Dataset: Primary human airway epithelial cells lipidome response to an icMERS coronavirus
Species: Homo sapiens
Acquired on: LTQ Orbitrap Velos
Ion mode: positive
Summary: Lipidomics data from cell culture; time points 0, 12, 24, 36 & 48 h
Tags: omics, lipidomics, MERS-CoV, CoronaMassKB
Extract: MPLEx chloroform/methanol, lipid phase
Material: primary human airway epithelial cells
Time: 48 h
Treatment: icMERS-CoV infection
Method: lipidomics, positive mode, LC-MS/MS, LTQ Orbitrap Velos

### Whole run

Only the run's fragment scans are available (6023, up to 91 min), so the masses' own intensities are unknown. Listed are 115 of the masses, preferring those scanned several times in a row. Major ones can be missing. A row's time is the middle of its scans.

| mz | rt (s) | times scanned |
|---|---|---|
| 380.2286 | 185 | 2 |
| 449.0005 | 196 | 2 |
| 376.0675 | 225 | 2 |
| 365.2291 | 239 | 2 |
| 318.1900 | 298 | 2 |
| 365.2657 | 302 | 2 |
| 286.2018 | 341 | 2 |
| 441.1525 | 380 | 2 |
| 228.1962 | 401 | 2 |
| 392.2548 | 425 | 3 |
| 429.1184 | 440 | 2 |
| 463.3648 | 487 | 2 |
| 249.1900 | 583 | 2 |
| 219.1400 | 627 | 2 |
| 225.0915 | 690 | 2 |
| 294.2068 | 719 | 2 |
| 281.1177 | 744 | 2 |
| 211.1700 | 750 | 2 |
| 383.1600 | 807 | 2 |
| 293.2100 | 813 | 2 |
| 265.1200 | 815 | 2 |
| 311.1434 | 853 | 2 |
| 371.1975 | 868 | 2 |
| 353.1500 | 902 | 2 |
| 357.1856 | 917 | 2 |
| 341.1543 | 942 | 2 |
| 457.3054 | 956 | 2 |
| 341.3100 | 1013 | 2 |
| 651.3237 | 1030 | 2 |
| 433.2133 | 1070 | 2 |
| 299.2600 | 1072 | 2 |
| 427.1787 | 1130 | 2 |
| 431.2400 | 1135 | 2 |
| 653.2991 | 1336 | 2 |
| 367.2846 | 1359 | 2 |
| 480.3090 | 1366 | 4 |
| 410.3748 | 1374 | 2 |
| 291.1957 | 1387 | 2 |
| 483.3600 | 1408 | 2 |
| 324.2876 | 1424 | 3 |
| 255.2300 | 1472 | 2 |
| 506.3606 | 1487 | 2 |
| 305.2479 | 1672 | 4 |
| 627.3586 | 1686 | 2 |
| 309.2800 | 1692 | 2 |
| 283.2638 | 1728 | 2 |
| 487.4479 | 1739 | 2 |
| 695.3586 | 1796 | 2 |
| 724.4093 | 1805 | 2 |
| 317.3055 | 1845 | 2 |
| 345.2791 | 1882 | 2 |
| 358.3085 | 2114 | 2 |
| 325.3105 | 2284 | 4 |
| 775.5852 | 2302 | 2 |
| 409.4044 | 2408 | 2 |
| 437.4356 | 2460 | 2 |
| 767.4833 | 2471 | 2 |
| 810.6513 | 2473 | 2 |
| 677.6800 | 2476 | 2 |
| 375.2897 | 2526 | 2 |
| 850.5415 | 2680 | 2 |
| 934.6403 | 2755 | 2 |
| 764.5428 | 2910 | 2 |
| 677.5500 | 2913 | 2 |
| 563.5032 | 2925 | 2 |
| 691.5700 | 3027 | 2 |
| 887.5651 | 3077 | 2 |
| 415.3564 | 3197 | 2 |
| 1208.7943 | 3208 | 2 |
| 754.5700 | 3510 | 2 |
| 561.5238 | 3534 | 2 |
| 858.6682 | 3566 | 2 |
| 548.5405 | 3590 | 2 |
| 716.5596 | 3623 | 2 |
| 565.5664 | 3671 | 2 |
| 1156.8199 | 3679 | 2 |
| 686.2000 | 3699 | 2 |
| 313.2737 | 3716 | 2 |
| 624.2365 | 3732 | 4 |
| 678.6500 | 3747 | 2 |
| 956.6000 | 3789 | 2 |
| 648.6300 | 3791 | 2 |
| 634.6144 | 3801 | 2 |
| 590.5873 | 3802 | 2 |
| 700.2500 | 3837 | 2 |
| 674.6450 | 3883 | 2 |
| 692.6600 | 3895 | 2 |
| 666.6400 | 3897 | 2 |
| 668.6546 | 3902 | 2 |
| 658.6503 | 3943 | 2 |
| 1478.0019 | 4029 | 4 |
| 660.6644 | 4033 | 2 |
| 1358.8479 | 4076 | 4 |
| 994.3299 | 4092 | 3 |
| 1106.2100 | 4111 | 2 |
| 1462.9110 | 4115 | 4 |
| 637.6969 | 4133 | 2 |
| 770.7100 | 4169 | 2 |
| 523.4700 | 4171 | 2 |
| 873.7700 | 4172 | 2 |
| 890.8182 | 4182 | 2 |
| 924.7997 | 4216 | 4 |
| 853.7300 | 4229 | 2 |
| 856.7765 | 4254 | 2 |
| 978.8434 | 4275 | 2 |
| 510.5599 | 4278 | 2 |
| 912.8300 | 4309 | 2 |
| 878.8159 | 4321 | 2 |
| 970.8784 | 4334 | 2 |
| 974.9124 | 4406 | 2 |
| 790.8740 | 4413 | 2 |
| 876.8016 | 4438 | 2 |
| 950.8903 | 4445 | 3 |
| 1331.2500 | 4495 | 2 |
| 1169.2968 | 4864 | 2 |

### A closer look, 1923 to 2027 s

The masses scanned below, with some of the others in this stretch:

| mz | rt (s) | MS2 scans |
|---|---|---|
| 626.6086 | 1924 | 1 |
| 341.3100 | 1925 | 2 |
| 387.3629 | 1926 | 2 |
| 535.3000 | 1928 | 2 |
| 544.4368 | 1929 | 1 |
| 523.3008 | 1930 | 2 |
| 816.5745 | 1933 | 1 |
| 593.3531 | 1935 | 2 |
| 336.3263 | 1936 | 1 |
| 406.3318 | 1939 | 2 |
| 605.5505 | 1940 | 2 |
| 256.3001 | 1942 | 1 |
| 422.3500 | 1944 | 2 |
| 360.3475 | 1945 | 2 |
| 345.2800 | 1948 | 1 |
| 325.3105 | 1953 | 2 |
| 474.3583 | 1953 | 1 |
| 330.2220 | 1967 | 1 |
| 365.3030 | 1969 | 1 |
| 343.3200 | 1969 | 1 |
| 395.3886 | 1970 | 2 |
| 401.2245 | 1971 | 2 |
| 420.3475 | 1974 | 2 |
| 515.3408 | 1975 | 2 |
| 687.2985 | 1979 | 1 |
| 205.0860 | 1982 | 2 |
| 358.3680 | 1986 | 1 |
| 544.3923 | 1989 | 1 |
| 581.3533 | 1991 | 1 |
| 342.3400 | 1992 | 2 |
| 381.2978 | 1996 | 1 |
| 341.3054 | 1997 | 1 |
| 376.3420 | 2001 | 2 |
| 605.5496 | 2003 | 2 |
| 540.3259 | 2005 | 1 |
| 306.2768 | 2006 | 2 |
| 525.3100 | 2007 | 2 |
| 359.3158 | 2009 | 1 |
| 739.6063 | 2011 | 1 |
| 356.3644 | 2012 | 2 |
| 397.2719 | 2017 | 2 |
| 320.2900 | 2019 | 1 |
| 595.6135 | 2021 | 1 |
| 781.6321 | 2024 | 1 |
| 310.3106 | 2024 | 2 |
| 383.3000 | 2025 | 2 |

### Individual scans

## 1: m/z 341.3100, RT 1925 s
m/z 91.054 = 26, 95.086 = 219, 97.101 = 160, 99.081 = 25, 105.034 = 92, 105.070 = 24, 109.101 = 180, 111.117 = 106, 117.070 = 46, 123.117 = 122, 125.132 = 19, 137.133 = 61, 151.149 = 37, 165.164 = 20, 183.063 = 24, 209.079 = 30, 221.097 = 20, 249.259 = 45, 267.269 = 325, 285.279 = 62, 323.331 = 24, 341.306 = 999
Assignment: Fragments with one fitting formula: 137.133 C10H17+, 125.132 C9H17+, 123.117 C9H15+, 117.070 C9H9+, 111.117 C8H15+, 109.101 C8H13+, 105.070 C8H9+, 99.081 C6H11O+, 97.101 C7H13+, 95.086 C7H11+, 91.054 C7H7+. Formula: undetermined. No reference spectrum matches.

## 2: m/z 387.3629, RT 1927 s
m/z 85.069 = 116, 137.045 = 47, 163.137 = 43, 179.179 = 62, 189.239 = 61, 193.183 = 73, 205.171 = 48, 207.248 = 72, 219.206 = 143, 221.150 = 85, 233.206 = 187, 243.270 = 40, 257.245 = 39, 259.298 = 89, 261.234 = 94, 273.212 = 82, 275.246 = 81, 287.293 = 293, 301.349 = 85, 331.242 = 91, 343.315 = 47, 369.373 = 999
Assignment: Composition C27H47O+; not identified further. A better scan would help confirm this. Much of the strong signal is not assigned to this ion.

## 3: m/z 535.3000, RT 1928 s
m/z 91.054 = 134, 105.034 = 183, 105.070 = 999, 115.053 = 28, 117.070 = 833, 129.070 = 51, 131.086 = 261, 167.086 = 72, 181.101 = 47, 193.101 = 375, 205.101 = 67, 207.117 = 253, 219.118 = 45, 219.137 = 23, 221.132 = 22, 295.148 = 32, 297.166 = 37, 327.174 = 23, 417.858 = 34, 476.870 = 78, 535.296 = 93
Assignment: Fragments with one fitting formula: 131.086 C10H11+, 129.070 C10H9+, 117.070 C9H9+, 105.070 C8H9+, 91.054 C7H7+. Tentative formulas, best first: C40H39O+, score 0.21. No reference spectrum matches.

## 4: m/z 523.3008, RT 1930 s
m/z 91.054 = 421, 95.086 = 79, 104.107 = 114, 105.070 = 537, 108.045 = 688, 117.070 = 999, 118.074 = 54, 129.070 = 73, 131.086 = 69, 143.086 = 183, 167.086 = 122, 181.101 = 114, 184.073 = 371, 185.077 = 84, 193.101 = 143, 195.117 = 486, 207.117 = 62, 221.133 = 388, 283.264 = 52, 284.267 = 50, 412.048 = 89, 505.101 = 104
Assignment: Fragments with one fitting formula: 143.086 C11H11+, 131.086 C10H11+, 129.070 C10H9+, 117.070 C9H9+, 108.045 C6H6NO+, 105.070 C8H9+, 104.107 C5H14NO+, 95.086 C7H11+, 91.054 C7H7+. Commonly read as 91.054 (benzyl or tropylium), though other structures fit. Tentative formulas, best first: C27H43N2O8+, score 0.21. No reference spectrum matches.

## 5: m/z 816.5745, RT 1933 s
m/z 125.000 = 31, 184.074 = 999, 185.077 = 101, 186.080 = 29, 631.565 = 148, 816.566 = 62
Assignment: [M+H]+ of PS 38:2, C44H82NO10P.
Peak formulas, by exact mass:
631.565 C41H75O4+
184.074 C5H15NO4P+

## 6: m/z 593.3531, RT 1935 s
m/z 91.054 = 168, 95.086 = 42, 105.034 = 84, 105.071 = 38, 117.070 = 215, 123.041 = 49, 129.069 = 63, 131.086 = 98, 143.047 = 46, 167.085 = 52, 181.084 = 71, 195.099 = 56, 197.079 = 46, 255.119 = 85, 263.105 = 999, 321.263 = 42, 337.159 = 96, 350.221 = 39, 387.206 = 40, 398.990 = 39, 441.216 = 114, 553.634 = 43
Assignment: Fragments with one fitting formula: 131.086 C10H11+, 129.069 C10H9+, 117.070 C9H9+, 91.054 C7H7+. Commonly read as 91.054 (benzyl or tropylium), though other structures fit. Formula: undetermined. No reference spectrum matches.

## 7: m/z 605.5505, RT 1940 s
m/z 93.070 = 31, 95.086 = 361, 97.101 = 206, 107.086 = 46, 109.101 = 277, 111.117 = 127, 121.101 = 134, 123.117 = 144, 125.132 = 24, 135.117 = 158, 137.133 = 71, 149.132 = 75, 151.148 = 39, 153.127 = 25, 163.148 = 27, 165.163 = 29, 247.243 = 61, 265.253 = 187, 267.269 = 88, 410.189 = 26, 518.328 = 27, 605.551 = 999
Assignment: Likely formula C39H74O5 ([M+H-H2O]+, ion C39H73O4+).
Peak formulas, by exact mass:
605.551 C39H73O4+ (precursor)
267.269 C18H35O+
265.253 C18H33O+
247.243 C18H31+
165.163 C12H21+
163.148 C12H19+
153.127 C10H17O+
151.148 C11H19+
149.132 C11H17+
137.133 C10H17+
135.117 C10H15+
125.132 C9H17+
123.117 C9H15+
121.101 C9H13+
111.117 C8H15+
109.101 C8H13+
107.086 C8H11+
97.101 C7H13+
95.086 C7H11+
93.070 C7H9+

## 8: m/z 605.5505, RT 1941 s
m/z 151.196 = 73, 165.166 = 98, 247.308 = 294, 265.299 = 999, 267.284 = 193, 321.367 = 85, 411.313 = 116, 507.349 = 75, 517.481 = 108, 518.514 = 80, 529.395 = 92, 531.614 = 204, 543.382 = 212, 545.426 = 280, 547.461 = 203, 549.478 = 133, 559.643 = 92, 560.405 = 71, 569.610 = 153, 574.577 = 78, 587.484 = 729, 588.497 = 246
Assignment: Composition C39H73O4+; not identified further. A better scan would help confirm this.

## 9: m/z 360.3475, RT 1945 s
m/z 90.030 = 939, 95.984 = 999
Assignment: Best ion formula, uncertain: C21H46NO3+. A better scan would help confirm this.

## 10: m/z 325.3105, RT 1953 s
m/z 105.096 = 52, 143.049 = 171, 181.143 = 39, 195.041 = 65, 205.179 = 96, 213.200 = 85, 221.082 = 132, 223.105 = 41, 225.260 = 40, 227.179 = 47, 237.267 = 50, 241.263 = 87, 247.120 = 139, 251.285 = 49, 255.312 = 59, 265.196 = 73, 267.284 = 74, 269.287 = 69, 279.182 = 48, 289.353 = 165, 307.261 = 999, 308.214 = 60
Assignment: Composition C21H41O2+; not identified further. A better scan would help confirm this. Much of the strong signal is not assigned to this ion.

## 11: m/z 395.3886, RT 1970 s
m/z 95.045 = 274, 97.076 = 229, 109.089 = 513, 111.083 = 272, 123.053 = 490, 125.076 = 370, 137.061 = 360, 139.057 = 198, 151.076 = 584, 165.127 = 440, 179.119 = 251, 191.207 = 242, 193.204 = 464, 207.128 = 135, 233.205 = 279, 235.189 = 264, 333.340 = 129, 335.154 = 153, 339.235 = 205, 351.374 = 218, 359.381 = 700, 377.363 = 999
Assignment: Composition C26H51O2+; not identified further. A better scan would help confirm this. Much of the strong signal is not assigned to this ion.

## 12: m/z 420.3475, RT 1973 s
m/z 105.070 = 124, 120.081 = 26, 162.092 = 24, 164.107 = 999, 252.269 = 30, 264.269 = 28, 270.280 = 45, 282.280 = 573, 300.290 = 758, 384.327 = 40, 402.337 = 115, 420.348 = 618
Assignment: Likely formula C26H45NO3 ([M+H]+, ion C26H46NO3+).
Peak formulas, by exact mass:
420.348 C26H46NO3+ (precursor)
402.337 C26H44NO2+
300.290 C18H38NO2+
282.280 C18H36NO+
270.280 C17H36NO+
164.107 C10H14NO+
105.070 C8H9+

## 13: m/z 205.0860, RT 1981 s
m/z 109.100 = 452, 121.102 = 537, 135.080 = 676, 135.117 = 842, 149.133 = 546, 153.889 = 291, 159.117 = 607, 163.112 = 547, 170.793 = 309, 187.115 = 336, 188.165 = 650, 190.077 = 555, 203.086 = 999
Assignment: Best ion formula, uncertain: C12H13O3+. The call may need more than this one scan.

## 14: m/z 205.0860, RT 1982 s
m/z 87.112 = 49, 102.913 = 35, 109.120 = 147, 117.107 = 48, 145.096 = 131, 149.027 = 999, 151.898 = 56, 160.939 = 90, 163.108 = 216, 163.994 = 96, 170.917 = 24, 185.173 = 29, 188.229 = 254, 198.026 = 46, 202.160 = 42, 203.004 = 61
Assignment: Best ion formula, uncertain: C12H13O3+. The call may need more than this one scan. Much of the strong signal is not assigned to this ion.

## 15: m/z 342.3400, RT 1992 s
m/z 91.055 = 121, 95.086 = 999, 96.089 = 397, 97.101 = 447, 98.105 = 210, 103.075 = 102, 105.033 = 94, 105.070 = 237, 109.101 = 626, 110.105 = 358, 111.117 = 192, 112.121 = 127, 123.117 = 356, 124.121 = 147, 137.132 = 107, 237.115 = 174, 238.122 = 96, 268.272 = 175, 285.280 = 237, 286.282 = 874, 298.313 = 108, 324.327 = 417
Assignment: Fragments with one fitting formula: 137.132 C10H17+, 123.117 C9H15+, 111.117 C8H15+, 109.101 C8H13+, 105.070 C8H9+, 97.101 C7H13+, 95.086 C7H11+, 91.055 C7H7+. Formula: undetermined. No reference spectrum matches.

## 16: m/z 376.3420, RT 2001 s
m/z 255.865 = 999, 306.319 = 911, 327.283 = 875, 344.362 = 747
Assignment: Best ion formula, uncertain: C21H46NO4+. A better scan would help confirm this.

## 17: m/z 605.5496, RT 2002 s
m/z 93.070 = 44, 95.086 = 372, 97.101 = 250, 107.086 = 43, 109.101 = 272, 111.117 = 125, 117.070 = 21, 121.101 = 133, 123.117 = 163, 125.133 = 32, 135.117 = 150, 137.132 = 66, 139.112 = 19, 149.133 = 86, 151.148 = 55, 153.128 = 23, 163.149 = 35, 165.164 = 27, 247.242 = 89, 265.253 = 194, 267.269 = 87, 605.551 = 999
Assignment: Likely formula C39H74O5 ([M+H-H2O]+, ion C39H73O4+).
Peak formulas, by exact mass:
605.551 C39H73O4+ (precursor)
267.269 C18H35O+
265.253 C18H33O+
247.242 C18H31+
165.164 C12H21+
163.149 C12H19+
153.128 C10H17O+
151.148 C11H19+
149.133 C11H17+
139.112 C9H15O+
137.132 C10H17+
135.117 C10H15+
125.133 C9H17+
123.117 C9H15+
121.101 C9H13+
117.070 C9H9+
111.117 C8H15+
109.101 C8H13+
107.086 C8H11+
97.101 C7H13+
95.086 C7H11+
93.070 C7H9+

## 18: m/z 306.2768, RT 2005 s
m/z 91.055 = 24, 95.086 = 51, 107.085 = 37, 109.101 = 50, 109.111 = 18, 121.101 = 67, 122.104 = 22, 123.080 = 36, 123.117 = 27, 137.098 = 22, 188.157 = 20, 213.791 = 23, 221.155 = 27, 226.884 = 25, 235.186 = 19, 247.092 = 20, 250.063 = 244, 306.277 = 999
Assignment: Fragments with one fitting formula: 95.086 C7H11+, 91.055 C7H7+. Formula: undetermined. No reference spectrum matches.

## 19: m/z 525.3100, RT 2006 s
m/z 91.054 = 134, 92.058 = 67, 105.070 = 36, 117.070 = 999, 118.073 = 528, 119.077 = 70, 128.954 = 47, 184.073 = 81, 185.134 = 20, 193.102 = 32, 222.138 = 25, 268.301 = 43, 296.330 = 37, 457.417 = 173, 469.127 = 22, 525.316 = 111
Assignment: Fragments with one fitting formula: 117.070 C9H9+, 91.054 C7H7+. Formula: undetermined. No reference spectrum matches.

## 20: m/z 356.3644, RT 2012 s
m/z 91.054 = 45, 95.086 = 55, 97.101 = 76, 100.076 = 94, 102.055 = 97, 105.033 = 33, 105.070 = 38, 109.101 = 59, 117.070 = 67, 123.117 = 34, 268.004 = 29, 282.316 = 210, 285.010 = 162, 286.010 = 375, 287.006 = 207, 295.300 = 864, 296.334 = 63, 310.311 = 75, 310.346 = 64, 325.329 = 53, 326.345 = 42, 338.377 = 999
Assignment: Fragments with one fitting formula: 117.070 C9H9+, 109.101 C8H13+, 102.055 C4H8NO2+, 97.101 C7H13+, 95.086 C7H11+. Formula: undetermined. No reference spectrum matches.

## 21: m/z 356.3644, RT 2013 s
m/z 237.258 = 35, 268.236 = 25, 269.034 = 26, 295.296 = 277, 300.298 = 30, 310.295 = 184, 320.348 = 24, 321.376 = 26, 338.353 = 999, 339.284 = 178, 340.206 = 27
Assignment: Tentative formulas, best first: C21H46N3O+, score 0.11. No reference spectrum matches.

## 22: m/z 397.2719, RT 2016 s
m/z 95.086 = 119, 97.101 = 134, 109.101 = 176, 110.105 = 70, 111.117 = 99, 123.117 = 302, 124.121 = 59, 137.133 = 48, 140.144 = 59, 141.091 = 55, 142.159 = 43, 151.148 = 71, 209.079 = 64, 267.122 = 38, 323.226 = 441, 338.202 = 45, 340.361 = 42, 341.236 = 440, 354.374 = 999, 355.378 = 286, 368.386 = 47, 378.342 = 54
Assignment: Fragments with one fitting formula: 151.148 C11H19+, 140.144 C9H18N+, 123.117 C9H15+, 111.117 C8H15+, 109.101 C8H13+, 97.101 C7H13+, 95.086 C7H11+. Formula: undetermined. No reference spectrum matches.

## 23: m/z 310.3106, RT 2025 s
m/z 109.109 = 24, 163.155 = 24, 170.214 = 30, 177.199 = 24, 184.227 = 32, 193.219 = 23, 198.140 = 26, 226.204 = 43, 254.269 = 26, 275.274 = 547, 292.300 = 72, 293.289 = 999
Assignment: Best ion formula, uncertain: C20H40NO+. Much of the strong signal is not assigned to this ion.

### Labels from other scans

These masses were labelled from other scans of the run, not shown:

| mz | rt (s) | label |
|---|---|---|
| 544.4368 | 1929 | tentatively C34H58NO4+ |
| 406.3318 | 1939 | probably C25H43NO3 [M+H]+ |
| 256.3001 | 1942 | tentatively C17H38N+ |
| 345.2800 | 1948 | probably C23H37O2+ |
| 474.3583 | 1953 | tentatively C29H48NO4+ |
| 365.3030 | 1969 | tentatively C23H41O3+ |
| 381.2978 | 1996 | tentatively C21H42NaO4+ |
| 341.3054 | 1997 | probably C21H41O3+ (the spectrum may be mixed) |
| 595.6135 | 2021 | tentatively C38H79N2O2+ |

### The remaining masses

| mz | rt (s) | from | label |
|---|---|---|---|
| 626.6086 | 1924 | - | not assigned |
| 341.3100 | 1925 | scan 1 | not assigned |
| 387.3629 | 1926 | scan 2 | probably C27H47O+ (the spectrum may be mixed) |
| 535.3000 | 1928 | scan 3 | not assigned |
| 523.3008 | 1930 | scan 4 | not assigned |
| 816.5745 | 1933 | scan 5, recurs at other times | PS 38:2, C44H82NO10P [M+H]+ (perhaps background, or a peak's tail) |
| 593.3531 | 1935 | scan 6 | not assigned |
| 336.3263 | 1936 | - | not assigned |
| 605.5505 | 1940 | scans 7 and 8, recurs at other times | probably C39H74O5 [M+H-H2O]+ (perhaps background, or a peak's tail) |
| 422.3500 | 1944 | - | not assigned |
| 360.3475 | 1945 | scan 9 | tentatively C21H46NO3+ |
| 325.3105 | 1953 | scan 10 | probably C21H41O2+ (the spectrum may be mixed) |
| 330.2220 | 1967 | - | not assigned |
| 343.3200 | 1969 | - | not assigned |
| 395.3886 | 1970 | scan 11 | probably C26H51O2+ (the spectrum may be mixed) |
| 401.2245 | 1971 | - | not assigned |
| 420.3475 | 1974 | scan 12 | probably C26H45NO3 [M+H]+ |
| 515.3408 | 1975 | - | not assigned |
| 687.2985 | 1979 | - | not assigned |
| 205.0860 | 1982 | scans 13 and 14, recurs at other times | tentatively C12H13O3+ (perhaps background, or a peak's tail) |
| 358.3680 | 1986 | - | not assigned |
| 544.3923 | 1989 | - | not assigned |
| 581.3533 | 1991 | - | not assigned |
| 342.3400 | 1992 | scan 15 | not assigned |
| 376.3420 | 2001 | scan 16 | tentatively C21H46NO4+ |
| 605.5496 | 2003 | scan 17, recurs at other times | probably C39H74O5 [M+H-H2O]+ (perhaps background, or a peak's tail) |
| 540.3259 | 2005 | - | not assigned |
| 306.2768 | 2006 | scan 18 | not assigned |
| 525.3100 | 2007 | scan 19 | not assigned |
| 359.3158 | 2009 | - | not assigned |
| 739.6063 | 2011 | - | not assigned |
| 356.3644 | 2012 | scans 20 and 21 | not assigned |
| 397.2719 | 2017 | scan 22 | not assigned |
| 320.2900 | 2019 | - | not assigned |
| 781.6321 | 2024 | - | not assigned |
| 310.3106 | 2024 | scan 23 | tentatively C20H40NO+ (the spectrum may be mixed) |
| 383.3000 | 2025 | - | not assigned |